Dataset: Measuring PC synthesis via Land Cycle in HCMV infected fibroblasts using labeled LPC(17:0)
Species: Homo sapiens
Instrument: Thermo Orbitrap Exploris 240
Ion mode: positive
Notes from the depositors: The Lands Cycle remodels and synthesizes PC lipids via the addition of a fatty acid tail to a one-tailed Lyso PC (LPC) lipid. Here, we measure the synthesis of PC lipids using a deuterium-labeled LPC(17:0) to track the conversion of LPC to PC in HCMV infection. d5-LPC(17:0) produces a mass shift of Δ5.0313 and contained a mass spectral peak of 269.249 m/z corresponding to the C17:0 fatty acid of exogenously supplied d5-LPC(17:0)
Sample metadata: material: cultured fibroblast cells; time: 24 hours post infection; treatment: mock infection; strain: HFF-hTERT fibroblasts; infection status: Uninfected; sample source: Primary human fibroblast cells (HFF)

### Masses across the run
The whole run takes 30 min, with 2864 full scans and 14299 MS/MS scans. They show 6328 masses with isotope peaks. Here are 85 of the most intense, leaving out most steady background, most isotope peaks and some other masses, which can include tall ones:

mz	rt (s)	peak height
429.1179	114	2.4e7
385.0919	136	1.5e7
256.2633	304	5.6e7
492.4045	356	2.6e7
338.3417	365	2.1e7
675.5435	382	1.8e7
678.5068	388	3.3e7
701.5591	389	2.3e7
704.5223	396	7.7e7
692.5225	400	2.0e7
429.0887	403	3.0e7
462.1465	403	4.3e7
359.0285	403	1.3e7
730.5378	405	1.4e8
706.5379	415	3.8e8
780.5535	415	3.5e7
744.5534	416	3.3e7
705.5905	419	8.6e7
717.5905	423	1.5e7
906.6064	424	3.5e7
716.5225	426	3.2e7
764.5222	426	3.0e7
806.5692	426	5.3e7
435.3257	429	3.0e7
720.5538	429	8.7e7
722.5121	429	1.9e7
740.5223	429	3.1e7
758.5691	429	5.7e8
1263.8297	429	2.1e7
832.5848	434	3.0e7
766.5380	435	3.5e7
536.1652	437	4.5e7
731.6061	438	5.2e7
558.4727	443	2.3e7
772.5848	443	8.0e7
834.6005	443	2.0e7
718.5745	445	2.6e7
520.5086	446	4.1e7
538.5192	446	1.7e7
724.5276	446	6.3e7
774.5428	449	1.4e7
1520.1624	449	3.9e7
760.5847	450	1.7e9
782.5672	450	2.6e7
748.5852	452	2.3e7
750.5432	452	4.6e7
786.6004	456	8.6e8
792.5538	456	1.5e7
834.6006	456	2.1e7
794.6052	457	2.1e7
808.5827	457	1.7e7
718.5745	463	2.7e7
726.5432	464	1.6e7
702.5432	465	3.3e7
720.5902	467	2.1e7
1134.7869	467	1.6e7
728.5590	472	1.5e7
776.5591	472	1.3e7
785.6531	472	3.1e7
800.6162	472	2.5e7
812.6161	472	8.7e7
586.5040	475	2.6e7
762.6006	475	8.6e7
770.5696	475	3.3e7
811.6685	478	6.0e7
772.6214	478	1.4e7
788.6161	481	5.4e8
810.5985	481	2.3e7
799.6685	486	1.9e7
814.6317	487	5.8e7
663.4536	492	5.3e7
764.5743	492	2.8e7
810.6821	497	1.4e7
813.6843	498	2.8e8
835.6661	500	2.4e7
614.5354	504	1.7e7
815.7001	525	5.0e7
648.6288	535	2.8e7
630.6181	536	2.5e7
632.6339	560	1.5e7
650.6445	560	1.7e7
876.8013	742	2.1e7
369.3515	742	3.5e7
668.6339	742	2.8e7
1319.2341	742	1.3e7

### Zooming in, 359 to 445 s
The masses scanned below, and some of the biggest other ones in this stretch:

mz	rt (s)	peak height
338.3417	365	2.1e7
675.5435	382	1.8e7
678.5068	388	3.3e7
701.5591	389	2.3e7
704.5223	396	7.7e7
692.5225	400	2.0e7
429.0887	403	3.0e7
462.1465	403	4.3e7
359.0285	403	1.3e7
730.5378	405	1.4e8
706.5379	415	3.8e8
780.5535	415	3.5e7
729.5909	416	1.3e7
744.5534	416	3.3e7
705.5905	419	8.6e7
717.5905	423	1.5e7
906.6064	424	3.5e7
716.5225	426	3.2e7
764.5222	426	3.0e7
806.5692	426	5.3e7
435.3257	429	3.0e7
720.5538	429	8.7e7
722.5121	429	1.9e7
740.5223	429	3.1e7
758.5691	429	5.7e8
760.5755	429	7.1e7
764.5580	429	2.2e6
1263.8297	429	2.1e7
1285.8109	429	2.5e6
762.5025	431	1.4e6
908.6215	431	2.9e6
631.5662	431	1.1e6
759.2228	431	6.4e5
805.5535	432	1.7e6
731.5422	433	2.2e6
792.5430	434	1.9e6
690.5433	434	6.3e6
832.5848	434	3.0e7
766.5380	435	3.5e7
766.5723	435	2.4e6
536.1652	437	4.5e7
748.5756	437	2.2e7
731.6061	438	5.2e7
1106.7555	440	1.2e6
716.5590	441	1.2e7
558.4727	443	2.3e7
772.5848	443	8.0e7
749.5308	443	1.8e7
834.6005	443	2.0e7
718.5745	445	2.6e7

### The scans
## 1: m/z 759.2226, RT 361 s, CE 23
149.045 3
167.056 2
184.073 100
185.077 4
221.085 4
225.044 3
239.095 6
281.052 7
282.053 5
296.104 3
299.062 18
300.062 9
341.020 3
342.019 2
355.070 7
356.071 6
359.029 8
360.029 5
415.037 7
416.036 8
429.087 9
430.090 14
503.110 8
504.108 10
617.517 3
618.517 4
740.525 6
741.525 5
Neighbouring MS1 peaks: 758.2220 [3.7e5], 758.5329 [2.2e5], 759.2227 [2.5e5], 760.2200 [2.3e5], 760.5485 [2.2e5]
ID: No annotation. The spectrum may be mixed.

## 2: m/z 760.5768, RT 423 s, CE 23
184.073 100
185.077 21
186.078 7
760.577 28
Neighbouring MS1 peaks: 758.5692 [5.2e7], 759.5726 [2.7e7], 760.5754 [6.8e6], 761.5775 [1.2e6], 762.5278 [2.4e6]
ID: [M+H]+ of PC 34:2, C42H80NO8P. What was isolated is the M+2 isotope of that ion. (p = 0.91)

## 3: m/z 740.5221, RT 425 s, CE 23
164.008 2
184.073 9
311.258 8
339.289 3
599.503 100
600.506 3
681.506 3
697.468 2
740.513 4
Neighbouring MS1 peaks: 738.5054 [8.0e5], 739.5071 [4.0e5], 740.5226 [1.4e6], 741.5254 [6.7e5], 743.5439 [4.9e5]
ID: Composition C41H75NO8P+; not identified further. (p = 1.00). Class: Glycerophospholipids.
Peak formulas, by exact mass: 599.503 C39H67O4+ (loss of C2H8NO4P); 311.258 C19H35O3+; 184.073 C5H15NO4P+

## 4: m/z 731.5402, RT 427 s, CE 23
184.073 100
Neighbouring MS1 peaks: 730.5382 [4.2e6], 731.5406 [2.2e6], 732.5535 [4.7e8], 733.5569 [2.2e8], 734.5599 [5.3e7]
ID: Probably PC 32:2, C40H76NO8P, as [M+H]+. What was isolated is the M+1 isotope of that ion. (p = 0.80)

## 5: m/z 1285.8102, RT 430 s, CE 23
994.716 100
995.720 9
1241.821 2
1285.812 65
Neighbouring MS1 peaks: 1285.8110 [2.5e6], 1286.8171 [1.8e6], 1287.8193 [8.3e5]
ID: C65H118N2NaO21+; most likely C65H118N2O21 as [M+Na]+. No structure assigned. (p = 0.85). Class: Sphingolipids.
Possible structures for C65H118N2O21 [M+Na]+ (probability): 19% GM3 d18:1/24:1, CCCCCCCCC=CCCCCCCCCCCCCCC(=O)NC(COC1OC(CO)C(OC2OC(CO)C(O)C(OC3(C(=O)O)CC(O)C(NC(C)=O)C(C(O)C(O)CO)O3)C2O)C(O)C1O)C(O)C=CCCCCCCCCCCCCC; 6% CCCCCC=CC=CCCCCCCCCCCCCC(=O)NC(COC1OC(CO)C(OC2OC(CO)C(O)C(OC3(C(=O)O)CC(O)C(NC(C)=O)C(C(O)C(O)CO)O3)C2O)C(O)C1O)C(O)CCCCCCCCCCCCCCCCC; 5% CCCCCCC=CCCCCCCCCCC(=O)NC(COC1OC(CO)C(OC2OC(CO)C(O)C(OC3(C(=O)O)CC(O)C(NC(C)=O)C(C(O)C(O)CO)O3)C2O)C(O)C1O)C(O)C=CCCCCCCCCCCCCCCCCCCC; 70% none of these

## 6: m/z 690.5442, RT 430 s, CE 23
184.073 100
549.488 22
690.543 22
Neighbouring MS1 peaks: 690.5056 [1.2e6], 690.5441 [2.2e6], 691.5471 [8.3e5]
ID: A weak lead: PC O-30:1, C38H77NO7P, [M]+. (p = 0.67).
Peak formulas, by exact mass: 690.543 C38H77NO7P+ (precursor); 549.488 C35H65O4+; 184.073 C5H15NO4P+

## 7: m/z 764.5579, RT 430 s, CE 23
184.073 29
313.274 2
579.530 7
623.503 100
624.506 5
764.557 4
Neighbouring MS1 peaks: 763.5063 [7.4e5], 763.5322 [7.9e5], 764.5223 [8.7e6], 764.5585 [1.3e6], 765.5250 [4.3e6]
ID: Probably PC O-36:6, C44H78NO7P, as [M+H]+. This scan alone may not settle the call. (p = 0.76) The spectrum may be mixed.
Peak formulas, by exact mass: 764.557 C44H79NO7P+ (precursor); 184.073 C5H15NO4P+

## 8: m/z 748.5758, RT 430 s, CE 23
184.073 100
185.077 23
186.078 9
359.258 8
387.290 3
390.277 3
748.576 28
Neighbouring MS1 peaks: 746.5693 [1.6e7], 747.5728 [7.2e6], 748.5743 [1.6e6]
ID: [M+H]+ of PC 33:1, C41H80NO8P. What was isolated is the M+2 isotope of that ion. (p = 0.91)

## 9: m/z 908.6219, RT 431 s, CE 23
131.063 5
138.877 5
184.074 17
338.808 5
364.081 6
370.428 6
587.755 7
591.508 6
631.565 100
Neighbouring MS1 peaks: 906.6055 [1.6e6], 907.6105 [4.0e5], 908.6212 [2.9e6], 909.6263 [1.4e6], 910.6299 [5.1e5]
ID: Lipid: PI 38:2 (C47H87O13P, [M+NH4]+).
Peak formulas, by exact mass: 631.565 C41H75O4+

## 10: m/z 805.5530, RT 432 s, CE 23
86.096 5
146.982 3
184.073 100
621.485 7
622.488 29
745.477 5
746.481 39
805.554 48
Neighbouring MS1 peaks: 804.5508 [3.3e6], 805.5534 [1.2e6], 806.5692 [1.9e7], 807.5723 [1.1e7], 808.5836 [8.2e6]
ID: Composition C44H80NNaO8P+; not identified further. (p = 0.93) Class: Glycerophospholipids. What was isolated is the M+1 isotope of that ion.

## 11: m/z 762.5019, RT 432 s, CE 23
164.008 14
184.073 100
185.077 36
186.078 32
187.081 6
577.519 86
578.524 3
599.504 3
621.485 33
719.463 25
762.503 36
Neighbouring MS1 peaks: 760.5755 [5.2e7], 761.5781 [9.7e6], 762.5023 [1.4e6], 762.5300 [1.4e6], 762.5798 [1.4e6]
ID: Best ion formula, uncertain: C41H74NNaO8P+. (p = 0.74) Class: Glycerophospholipids. The spectrum may be mixed.
Peak formulas, by exact mass: 762.503 C41H74NNaO8P+ (precursor); 719.463 C39H69NaO8P+ (loss of C2H5N); 621.485 C39H66NaO4+ (loss of C2H8NO4P); 577.519 C37H69O4+ (loss of C4H5NNaO4P); 164.008 C2H8NNaO4P+

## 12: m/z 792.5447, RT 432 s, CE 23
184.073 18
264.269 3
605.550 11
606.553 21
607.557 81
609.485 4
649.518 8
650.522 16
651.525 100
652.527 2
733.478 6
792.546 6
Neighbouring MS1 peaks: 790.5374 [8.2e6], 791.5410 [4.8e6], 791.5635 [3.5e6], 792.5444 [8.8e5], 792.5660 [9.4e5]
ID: Best ion formula, uncertain: C45H77NO8P+. What was isolated is the M+2 isotope of that ion. (p = 0.50) The spectrum may be mixed.

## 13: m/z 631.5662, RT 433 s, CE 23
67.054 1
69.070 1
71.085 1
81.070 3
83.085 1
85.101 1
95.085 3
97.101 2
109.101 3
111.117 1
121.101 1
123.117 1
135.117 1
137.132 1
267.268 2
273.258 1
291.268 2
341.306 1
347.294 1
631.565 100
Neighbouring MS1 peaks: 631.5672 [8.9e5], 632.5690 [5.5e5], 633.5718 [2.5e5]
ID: Comes out with scan 9, whose fragments include this mass, so it may be a piece formed before the scan. From this scan alone: Composition C41H75O4+; not identified further. (p = 0.95).
Peak formulas, by exact mass: 631.565 C41H75O4+ (precursor); 347.294 C23H39O2+; 341.306 C21H41O3+; 291.268 C20H35O+; 273.258 C20H33+; 267.268 C18H35O+; 137.132 C10H17+; 135.117 C10H15+; 123.117 C9H15+; 121.101 C9H13+; 111.117 C8H15+; 109.101 C8H13+; 97.101 C7H13+; 95.085 C7H11+; 85.101 C6H13+; 83.085 C6H11+; 81.070 C6H9+; 71.085 C5H11+; 69.070 C5H9+; 67.054 C5H7+

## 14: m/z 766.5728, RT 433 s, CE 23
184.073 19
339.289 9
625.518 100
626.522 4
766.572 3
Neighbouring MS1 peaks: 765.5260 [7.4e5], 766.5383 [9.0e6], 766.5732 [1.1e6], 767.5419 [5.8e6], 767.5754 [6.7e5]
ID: Composition C44H81NO7P+; not identified further. (p = 0.99). Class: Glycerophospholipids.
Peak formulas, by exact mass: 766.572 C44H81NO7P+ (precursor); 625.518 C41H69O4+; 339.289 C21H39O3+; 184.073 C5H15NO4P+

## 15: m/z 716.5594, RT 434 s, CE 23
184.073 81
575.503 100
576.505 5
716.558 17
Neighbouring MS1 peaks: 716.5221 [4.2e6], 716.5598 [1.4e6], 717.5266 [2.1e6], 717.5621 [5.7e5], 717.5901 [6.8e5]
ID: Probably PC O-32:2, C40H78NO7P, as [M+H]+. (p = 0.77) The spectrum may be mixed.
Peak formulas, by exact mass: 716.558 C40H79NO7P+ (precursor); 575.503 C37H67O4+; 184.073 C5H15NO4P+

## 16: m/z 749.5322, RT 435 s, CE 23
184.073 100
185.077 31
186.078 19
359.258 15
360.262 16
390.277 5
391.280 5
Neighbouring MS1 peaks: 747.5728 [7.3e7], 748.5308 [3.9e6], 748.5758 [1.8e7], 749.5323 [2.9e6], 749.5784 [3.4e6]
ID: Composition C43H75NO7P+; not identified further. (p = 0.95) Class: Glycerophospholipids. What was isolated is the M+1 isotope of that ion. The spectrum may be mixed.

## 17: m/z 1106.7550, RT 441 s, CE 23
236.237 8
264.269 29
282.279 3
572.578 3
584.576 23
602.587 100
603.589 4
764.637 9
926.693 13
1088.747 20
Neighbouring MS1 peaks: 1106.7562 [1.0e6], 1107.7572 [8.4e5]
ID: Composition C58H108NO18+; not identified further. Much of the strong signal is not assigned to this ion.

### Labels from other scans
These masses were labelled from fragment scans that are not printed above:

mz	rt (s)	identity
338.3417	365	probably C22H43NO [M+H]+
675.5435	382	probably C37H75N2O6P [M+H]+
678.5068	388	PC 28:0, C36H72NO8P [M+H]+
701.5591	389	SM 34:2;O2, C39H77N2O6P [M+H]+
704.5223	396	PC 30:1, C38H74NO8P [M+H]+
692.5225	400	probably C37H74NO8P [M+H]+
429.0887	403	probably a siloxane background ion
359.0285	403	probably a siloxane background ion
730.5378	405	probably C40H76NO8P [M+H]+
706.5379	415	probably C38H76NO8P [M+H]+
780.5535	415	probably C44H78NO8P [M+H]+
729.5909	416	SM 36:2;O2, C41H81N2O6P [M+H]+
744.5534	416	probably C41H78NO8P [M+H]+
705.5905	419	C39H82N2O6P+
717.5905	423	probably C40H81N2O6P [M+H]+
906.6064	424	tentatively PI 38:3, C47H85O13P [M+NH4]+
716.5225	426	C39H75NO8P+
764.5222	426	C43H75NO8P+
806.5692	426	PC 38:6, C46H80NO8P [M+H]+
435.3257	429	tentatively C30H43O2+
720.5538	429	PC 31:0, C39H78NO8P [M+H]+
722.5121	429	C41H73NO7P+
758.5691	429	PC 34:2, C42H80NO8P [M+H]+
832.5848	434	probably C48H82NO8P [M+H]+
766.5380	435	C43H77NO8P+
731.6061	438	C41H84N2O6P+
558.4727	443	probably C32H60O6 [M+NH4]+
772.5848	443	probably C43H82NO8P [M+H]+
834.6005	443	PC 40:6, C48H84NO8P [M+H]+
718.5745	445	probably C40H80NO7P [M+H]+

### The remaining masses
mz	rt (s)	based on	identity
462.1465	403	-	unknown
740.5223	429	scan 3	C41H75NO8P+
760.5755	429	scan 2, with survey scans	probably an isotope peak of 758.5691
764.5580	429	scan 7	likely PC O-36:6, C44H78NO7P [M+H]+ (the spectrum may be mixed)
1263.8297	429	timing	probably [M+H]+ of the molecule that gives 1285.8109 (C65H118N2O21)
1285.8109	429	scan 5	probably C65H118N2O21 [M+Na]+
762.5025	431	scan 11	tentatively C41H74NNaO8P+ (the spectrum may be mixed)
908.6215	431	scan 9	PI 38:2, C47H87O13P [M+NH4]+
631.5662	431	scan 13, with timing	C41H75O4+, probably an in-source fragment of the molecule that gives 908.6215 (PI 38:2)
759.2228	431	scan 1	unknown
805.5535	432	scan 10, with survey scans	probably an isotope peak of 804.5502
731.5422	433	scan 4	perhaps an isotope peak of C40H77NO8P+
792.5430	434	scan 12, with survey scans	probably an isotope peak of 790.5366
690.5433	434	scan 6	tentatively PC O-30:1, C38H77NO7P [M]+
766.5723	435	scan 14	C44H81NO7P+
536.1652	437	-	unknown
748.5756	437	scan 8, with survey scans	probably an isotope peak of 746.5693
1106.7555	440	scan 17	probably C58H108NO18+ (the spectrum may be mixed)
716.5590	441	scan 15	likely PC O-32:2, C40H78NO7P [M+H]+ (the spectrum may be mixed)
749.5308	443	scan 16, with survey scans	probably an isotope peak of 748.5276

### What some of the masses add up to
- At 429 s, 2 masses probably come from one molecule, C65H118N2O21: 1285.8109 [M+Na]+ and 1263.8297 [M+H]+.
- At 431 s, 2 masses probably come from one molecule, PI 38:2 (C47H87O13P): 908.6215 [M+NH4]+ and 631.5662 fragment.